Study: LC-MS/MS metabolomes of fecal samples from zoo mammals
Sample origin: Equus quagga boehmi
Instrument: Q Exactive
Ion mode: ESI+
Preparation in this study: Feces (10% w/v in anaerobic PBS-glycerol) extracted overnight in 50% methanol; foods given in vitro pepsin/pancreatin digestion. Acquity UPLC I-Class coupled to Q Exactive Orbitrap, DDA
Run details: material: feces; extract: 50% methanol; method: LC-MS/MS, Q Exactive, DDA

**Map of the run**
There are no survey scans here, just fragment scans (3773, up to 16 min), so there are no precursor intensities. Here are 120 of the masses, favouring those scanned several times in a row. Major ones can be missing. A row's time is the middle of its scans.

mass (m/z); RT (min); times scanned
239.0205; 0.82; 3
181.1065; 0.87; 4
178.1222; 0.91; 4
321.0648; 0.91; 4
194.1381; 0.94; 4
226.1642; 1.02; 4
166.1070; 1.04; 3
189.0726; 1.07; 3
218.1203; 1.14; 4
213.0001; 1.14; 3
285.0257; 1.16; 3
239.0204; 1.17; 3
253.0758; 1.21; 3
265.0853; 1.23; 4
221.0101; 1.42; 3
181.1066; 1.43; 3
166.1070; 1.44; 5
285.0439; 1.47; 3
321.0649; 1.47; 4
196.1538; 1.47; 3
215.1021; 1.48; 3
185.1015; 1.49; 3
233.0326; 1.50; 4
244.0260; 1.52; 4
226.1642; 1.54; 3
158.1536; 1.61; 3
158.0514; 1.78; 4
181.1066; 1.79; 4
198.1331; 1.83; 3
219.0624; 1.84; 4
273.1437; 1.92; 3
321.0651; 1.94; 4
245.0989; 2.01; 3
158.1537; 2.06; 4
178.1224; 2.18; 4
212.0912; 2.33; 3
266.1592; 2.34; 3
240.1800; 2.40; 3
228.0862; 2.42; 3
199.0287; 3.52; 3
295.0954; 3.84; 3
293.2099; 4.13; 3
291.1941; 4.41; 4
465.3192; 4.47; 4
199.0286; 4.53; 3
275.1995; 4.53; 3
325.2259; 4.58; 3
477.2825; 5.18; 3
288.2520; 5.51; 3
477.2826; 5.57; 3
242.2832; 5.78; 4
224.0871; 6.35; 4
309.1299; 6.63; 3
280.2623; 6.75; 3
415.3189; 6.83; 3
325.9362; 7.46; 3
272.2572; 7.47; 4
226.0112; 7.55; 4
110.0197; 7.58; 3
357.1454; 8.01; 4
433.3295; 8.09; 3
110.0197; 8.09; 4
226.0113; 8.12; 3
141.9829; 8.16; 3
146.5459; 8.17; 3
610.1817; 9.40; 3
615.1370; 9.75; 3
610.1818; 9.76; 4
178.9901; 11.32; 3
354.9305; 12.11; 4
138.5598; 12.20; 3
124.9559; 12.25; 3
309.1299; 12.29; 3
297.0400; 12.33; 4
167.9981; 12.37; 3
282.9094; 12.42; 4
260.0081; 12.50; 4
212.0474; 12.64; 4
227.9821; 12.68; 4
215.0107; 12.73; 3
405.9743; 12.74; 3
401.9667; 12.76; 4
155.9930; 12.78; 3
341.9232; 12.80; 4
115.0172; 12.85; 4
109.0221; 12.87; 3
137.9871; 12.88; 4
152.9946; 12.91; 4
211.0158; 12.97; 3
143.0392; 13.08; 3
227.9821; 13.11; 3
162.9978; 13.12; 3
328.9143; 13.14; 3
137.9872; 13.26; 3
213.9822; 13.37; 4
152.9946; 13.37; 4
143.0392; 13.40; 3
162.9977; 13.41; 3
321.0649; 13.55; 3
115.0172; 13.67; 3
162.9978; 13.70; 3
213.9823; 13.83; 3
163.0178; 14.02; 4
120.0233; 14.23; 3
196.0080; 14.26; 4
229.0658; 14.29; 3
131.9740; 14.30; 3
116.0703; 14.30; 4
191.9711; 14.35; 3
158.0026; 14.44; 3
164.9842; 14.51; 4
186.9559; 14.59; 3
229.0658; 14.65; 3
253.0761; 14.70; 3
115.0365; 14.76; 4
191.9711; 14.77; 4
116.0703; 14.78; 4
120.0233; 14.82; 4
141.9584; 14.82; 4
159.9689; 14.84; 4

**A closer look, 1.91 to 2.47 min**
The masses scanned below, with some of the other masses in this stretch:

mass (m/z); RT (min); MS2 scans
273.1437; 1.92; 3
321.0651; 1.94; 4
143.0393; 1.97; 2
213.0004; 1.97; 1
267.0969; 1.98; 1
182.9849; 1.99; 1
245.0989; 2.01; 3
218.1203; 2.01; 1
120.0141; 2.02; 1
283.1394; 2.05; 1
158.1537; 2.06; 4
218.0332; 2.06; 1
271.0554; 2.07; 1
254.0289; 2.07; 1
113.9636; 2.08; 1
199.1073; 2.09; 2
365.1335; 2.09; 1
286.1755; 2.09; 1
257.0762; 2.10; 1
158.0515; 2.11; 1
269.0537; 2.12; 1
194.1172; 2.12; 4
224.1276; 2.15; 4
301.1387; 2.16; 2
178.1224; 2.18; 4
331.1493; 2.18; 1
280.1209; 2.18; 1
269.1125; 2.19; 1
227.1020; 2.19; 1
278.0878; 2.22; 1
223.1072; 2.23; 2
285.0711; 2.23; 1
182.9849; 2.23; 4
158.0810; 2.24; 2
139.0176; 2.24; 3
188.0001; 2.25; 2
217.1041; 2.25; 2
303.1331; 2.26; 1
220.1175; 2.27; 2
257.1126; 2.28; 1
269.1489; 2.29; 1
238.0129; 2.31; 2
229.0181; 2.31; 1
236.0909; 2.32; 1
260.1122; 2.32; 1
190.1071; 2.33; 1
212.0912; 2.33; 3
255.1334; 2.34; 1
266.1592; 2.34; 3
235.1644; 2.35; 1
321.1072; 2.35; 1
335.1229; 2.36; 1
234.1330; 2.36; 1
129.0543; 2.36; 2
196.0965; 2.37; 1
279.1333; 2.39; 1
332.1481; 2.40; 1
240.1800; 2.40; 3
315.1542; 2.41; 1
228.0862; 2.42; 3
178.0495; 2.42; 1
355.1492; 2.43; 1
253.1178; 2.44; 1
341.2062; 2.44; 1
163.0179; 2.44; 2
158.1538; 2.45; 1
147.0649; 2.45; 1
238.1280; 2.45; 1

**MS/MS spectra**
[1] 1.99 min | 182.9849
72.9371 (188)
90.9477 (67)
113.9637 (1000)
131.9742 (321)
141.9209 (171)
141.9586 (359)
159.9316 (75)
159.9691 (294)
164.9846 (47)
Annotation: Likely inorganic or metal-containing ion.

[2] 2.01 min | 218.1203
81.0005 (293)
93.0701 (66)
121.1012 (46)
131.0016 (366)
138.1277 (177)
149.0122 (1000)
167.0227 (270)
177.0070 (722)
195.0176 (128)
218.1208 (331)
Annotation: Ion formula probably C10H20NO2S+. Much of the strong signal is not assigned to this ion.

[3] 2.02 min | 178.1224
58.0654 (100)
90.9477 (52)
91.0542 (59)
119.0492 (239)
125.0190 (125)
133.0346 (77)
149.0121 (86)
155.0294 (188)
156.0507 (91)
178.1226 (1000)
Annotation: Ion formula probably C11H16NO+.

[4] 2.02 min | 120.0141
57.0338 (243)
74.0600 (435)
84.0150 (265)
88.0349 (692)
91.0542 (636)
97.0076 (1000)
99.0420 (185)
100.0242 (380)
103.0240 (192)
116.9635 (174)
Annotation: Unassigned.

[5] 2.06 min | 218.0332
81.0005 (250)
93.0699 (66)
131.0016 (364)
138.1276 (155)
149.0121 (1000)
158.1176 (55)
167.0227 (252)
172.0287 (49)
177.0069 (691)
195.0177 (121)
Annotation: Likely metal adduct ion.

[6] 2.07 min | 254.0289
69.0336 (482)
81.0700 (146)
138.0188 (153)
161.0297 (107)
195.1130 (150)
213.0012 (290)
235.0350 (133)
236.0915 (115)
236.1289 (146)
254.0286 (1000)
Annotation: Small ions: 69.0336 C4H5O+.

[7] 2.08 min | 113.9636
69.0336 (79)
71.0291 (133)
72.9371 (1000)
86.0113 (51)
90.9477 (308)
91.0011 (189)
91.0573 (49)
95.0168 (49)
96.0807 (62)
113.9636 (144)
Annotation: Likely iron adduct ion: FeC2H4NO+.

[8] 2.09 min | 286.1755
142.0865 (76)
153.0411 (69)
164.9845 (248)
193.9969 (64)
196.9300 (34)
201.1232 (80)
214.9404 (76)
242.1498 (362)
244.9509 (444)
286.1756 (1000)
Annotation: Composition C13H24N3O4+; not identified further. A better scan would help confirm this.

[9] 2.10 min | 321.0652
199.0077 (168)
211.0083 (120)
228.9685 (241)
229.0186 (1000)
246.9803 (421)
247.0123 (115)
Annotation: Likely iron adduct ion: FeC15H18N2ONa+. A better scan would help confirm this.

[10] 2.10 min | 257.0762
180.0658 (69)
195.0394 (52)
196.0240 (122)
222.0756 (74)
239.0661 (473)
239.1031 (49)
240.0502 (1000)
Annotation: Ion formula probably C10H13N2O6+.

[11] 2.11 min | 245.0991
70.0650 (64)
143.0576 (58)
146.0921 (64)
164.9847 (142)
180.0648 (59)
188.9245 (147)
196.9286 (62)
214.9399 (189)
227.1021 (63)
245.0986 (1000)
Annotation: Small ions: 146.0921 C5H12N3O2+, 70.0650 C4H8N+.

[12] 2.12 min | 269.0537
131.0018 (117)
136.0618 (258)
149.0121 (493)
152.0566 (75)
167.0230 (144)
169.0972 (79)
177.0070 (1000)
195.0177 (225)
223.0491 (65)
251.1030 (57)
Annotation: Likely metal adduct ion. A better scan would help confirm this.

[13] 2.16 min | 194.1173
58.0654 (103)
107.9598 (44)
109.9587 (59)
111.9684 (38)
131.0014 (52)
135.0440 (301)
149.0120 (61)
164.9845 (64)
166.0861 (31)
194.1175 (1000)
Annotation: Ion formula probably C11H16NO2+.

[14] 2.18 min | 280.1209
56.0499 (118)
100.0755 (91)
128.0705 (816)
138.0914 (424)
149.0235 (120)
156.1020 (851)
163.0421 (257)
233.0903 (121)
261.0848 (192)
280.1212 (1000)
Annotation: Candidate ion formulas, none certain: C11H22NO5S+, score 0.72. The first would be C11H21NO5S as [M+H]+. Small ions: 156.1020 C8H14NO2+, 138.0914 C8H12NO+, 128.0705 C6H10NO2+, 100.0755 C5H10NO+, 56.0499 C3H6N+.

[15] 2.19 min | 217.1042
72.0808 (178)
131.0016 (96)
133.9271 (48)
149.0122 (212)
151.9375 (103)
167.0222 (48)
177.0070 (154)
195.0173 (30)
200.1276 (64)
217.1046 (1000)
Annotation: Ion formula probably C8H18NaO5+. This spectrum alone may not be enough to confirm it.

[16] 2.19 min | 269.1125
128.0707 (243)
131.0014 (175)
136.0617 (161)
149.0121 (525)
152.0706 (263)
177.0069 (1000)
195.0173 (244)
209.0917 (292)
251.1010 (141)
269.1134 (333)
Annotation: Likely calcium adduct ion: CaC6H21N4O5+.

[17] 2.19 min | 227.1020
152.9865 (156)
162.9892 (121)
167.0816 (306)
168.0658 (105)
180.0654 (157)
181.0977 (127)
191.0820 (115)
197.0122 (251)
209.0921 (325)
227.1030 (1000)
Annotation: Ion formula probably C10H15N2O4+.

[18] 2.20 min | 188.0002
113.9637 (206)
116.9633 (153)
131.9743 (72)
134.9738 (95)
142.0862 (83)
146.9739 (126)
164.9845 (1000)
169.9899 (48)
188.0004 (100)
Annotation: Likely inorganic or metal-containing ion.

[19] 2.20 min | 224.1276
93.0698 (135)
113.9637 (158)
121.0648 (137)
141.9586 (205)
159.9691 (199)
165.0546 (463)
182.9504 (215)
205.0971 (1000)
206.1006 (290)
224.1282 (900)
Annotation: Ion formula probably C12H18NO3+. A better scan would help confirm this. Much of the strong signal is not assigned to this ion.

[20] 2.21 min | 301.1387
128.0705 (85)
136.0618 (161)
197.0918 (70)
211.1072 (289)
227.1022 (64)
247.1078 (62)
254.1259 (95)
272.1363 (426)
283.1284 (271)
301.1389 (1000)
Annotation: Likely formula C13H20N2O6 ([M+H]+, ion C13H21N2O6+).

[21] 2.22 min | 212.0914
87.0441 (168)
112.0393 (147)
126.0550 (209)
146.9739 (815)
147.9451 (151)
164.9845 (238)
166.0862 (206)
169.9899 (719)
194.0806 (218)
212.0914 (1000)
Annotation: Ion formula probably C10H14NO4+.

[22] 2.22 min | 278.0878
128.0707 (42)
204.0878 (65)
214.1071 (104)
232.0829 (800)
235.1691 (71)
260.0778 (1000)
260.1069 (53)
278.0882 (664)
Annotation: Ion formula probably C11H12N5O4+.

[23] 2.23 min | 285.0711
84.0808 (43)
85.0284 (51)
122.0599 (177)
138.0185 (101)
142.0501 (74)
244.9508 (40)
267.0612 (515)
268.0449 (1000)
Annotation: Likely formula C11H12N2O7 ([M+H]+, ion C11H13N2O7+).

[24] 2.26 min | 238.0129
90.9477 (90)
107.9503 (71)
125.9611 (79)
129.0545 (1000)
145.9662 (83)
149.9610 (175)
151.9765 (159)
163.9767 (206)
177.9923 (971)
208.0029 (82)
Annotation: Likely inorganic or metal-containing ion.

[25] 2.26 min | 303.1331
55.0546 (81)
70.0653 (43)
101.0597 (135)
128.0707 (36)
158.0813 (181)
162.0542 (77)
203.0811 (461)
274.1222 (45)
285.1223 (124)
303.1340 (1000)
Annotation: Likely 4-[formyl-(6-methoxyquinolin-8-yl)amino]pentanoic acid, COc1cc(N(C=O)C(C)CCC(=O)O)c2ncccc2c1 (C16H18N2O4, [M+H]+).
Candidates for C16H18N2O4 [M+H]+, with the chance of each: 4-[formyl-(6-methoxyquinolin-8-yl)amino]pentanoic acid, COc1cc(N(C=O)C(C)CCC(=O)O)c2ncccc2c1 79%; not listed 21%

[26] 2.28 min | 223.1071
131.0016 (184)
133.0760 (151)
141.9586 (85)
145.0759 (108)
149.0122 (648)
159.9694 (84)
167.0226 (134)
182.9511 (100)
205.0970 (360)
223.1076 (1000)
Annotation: Composition C11H15N2O3+; not identified further. A better scan would help confirm this.

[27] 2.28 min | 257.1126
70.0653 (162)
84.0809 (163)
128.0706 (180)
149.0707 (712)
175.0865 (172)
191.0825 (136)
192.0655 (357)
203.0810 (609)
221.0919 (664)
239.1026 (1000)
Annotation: Likely formula C11H16N2O5 ([M+H]+, ion C11H17N2O5+).

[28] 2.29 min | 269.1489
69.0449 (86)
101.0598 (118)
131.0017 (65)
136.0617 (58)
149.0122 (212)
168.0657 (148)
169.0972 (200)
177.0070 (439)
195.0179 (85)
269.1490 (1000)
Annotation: Ion formula probably C13H21N2O4+. This spectrum alone may not be enough to confirm it.

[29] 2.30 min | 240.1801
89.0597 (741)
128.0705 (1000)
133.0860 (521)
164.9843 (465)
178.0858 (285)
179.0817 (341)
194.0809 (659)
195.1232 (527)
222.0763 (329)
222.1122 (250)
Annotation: Composition C10H26NO5+; not identified further. A better scan would help confirm this.

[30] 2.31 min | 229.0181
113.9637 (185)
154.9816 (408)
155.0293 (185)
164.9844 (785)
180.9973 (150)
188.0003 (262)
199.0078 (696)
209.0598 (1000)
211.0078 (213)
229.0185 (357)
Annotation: Likely iron adduct ion: FeC5H17O4S+. A better scan would help confirm this.

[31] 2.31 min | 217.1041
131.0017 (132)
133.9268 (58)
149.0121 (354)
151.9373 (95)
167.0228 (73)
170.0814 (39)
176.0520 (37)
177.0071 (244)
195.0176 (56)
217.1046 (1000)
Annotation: Ion formula probably C8H18NaO5+. Another ion of the same compound would help confirm this.

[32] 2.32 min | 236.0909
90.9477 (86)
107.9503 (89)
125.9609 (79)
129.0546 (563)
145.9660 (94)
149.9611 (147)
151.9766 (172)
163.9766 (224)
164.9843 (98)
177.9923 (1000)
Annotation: Ion formula probably C12H14NO4+. Another ion of the same compound would help confirm this. Much of the strong signal is not assigned to this ion.

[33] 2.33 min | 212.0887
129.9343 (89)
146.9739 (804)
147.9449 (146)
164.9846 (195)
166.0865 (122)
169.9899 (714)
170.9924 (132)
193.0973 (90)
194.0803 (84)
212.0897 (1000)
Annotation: Composition C8H15NNaO4+; not identified further. Another ion of the same compound would help confirm this. Much of the strong signal is not assigned to this ion.

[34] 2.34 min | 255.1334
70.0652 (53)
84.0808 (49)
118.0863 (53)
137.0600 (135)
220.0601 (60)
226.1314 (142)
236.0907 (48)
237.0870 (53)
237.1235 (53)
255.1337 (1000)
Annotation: Ion formula probably C12H19N2O4+. A better scan would help confirm this.
Candidates for C12H18N2O4 [M+H]+, with the chance of each: pyrraline, NC(CCCCn1c(C=O)ccc1CO)C(=O)O 38%; not listed 62%

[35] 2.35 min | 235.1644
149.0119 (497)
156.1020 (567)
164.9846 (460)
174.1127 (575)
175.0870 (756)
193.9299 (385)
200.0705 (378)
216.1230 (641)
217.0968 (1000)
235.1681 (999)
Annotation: Small ions: 174.1127 C8H16NO3+.

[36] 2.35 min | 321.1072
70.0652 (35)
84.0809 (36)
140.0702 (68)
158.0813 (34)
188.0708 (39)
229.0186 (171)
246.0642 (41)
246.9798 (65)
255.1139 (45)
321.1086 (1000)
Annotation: Small ions: 158.0813 C7H12NO3+, 140.0702 C7H10NO2+, 84.0809 C5H10N+, 70.0652 C4H8N+.

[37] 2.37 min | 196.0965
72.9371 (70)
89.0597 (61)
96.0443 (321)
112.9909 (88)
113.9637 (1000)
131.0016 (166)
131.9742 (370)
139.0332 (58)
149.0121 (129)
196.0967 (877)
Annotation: Small ions: 96.0443 C5H6NO+, 89.0597 C4H9O2+.

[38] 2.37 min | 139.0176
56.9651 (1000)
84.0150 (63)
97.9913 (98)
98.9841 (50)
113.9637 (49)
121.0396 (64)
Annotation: Likely calcium adduct ion: CaC4H7N2O+.

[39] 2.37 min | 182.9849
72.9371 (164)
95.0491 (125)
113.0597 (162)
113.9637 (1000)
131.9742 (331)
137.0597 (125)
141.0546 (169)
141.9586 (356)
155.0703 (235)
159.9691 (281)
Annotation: Likely inorganic or metal-containing ion. A better scan would help confirm this.

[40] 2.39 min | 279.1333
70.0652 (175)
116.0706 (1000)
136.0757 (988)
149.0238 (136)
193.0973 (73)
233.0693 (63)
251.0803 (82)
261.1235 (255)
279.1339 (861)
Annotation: Likely formula C14H18N2O4 ([M+H]+, ion C14H19N2O4+).

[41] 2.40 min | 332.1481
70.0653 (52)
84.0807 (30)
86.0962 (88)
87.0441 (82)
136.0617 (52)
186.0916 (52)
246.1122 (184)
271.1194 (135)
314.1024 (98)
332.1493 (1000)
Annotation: Ion formula probably C18H22NO5+.

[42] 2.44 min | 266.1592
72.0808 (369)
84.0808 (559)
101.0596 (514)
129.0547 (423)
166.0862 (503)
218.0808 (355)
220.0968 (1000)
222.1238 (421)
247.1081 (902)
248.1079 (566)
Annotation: Ion formula probably C11H24NO6+. Another ion of the same compound would help confirm this.

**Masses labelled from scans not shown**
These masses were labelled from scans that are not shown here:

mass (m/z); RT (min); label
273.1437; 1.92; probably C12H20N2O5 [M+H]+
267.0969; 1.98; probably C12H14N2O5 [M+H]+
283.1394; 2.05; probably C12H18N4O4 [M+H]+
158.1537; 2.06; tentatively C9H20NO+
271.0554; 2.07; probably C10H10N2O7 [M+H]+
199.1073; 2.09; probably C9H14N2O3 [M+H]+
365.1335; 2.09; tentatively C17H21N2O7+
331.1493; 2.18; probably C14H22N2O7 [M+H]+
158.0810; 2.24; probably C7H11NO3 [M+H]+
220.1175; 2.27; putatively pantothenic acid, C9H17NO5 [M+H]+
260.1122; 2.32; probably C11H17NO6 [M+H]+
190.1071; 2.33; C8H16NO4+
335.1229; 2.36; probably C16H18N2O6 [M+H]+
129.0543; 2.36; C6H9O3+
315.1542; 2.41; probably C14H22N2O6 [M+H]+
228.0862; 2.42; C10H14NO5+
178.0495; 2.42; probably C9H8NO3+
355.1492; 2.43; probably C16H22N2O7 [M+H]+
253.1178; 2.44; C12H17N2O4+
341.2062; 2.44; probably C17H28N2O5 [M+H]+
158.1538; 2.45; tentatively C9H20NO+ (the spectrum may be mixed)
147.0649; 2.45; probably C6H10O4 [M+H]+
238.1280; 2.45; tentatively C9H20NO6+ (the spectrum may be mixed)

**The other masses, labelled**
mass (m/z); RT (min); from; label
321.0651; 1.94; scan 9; probably an iron adduct ion
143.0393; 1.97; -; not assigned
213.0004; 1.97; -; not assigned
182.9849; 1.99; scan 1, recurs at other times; probably an inorganic or metal-containing ion (perhaps background, or a peak's tail)
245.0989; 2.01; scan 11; not assigned
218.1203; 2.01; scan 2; tentatively C10H20NO2S+ (the spectrum may be mixed)
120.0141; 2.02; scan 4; not assigned
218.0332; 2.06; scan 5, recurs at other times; probably a metal adduct ion (perhaps background, or a peak's tail)
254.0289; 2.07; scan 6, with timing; probably [M+H-NH3]+ of the molecule that gives 271.0554 (C10H10N2O7)
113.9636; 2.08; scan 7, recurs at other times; probably an iron adduct ion (perhaps background, or a peak's tail)
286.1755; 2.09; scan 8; probably C13H24N3O4+
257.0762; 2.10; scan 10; tentatively C10H13N2O6+
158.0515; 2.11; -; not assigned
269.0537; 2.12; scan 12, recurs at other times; probably a metal adduct ion (perhaps background, or a peak's tail)
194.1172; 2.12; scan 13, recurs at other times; tentatively C11H16NO2+ (perhaps background, or a peak's tail)
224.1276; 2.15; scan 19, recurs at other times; tentatively C12H18NO3+ (the spectrum may be mixed) (perhaps background, or a peak's tail)
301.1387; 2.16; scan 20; probably C13H20N2O6 [M+H]+
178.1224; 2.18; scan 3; tentatively C11H16NO+
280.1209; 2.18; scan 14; not assigned
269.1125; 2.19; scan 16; probably a calcium adduct ion
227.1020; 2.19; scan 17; tentatively C10H15N2O4+
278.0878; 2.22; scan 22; tentatively C11H12N5O4+
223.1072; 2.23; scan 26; probably C11H15N2O3+
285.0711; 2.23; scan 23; probably C11H12N2O7 [M+H]+
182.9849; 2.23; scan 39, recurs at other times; probably an inorganic or metal-containing ion (perhaps background, or a peak's tail)
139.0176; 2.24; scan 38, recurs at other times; probably a calcium adduct ion (perhaps background, or a peak's tail)
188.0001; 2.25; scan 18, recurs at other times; probably an inorganic or metal-containing ion (perhaps background, or a peak's tail)
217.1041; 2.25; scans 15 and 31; tentatively C8H18NaO5+
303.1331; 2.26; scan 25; likely 4-[formyl-(6-methoxyquinolin-8-yl)amino]pentanoic acid, C16H18N2O4 [M+H]+
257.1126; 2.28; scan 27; probably C11H16N2O5 [M+H]+
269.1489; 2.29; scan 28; tentatively C13H21N2O4+
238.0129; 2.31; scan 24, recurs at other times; probably an inorganic or metal-containing ion (perhaps background, or a peak's tail)
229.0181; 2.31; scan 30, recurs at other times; probably an iron adduct ion (perhaps background, or a peak's tail)
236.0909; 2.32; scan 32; tentatively C12H14NO4+ (the spectrum may be mixed)
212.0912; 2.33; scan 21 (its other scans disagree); tentatively C10H14NO4+
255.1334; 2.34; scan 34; tentatively C12H19N2O4+
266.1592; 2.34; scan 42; tentatively C11H24NO6+
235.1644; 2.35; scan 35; not assigned
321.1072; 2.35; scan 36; not assigned
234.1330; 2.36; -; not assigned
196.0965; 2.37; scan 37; not assigned
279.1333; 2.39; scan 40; probably C14H18N2O4 [M+H]+
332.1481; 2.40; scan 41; tentatively C18H22NO5+
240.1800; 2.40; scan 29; probably C10H26NO5+, in a PEG-type series, so probably a contaminant
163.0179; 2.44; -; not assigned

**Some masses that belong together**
- At 2.07 min, 2 masses probably come from one molecule, C10H10N2O7: 271.0554 [M+H]+ and 254.0289 [M+H-NH3]+.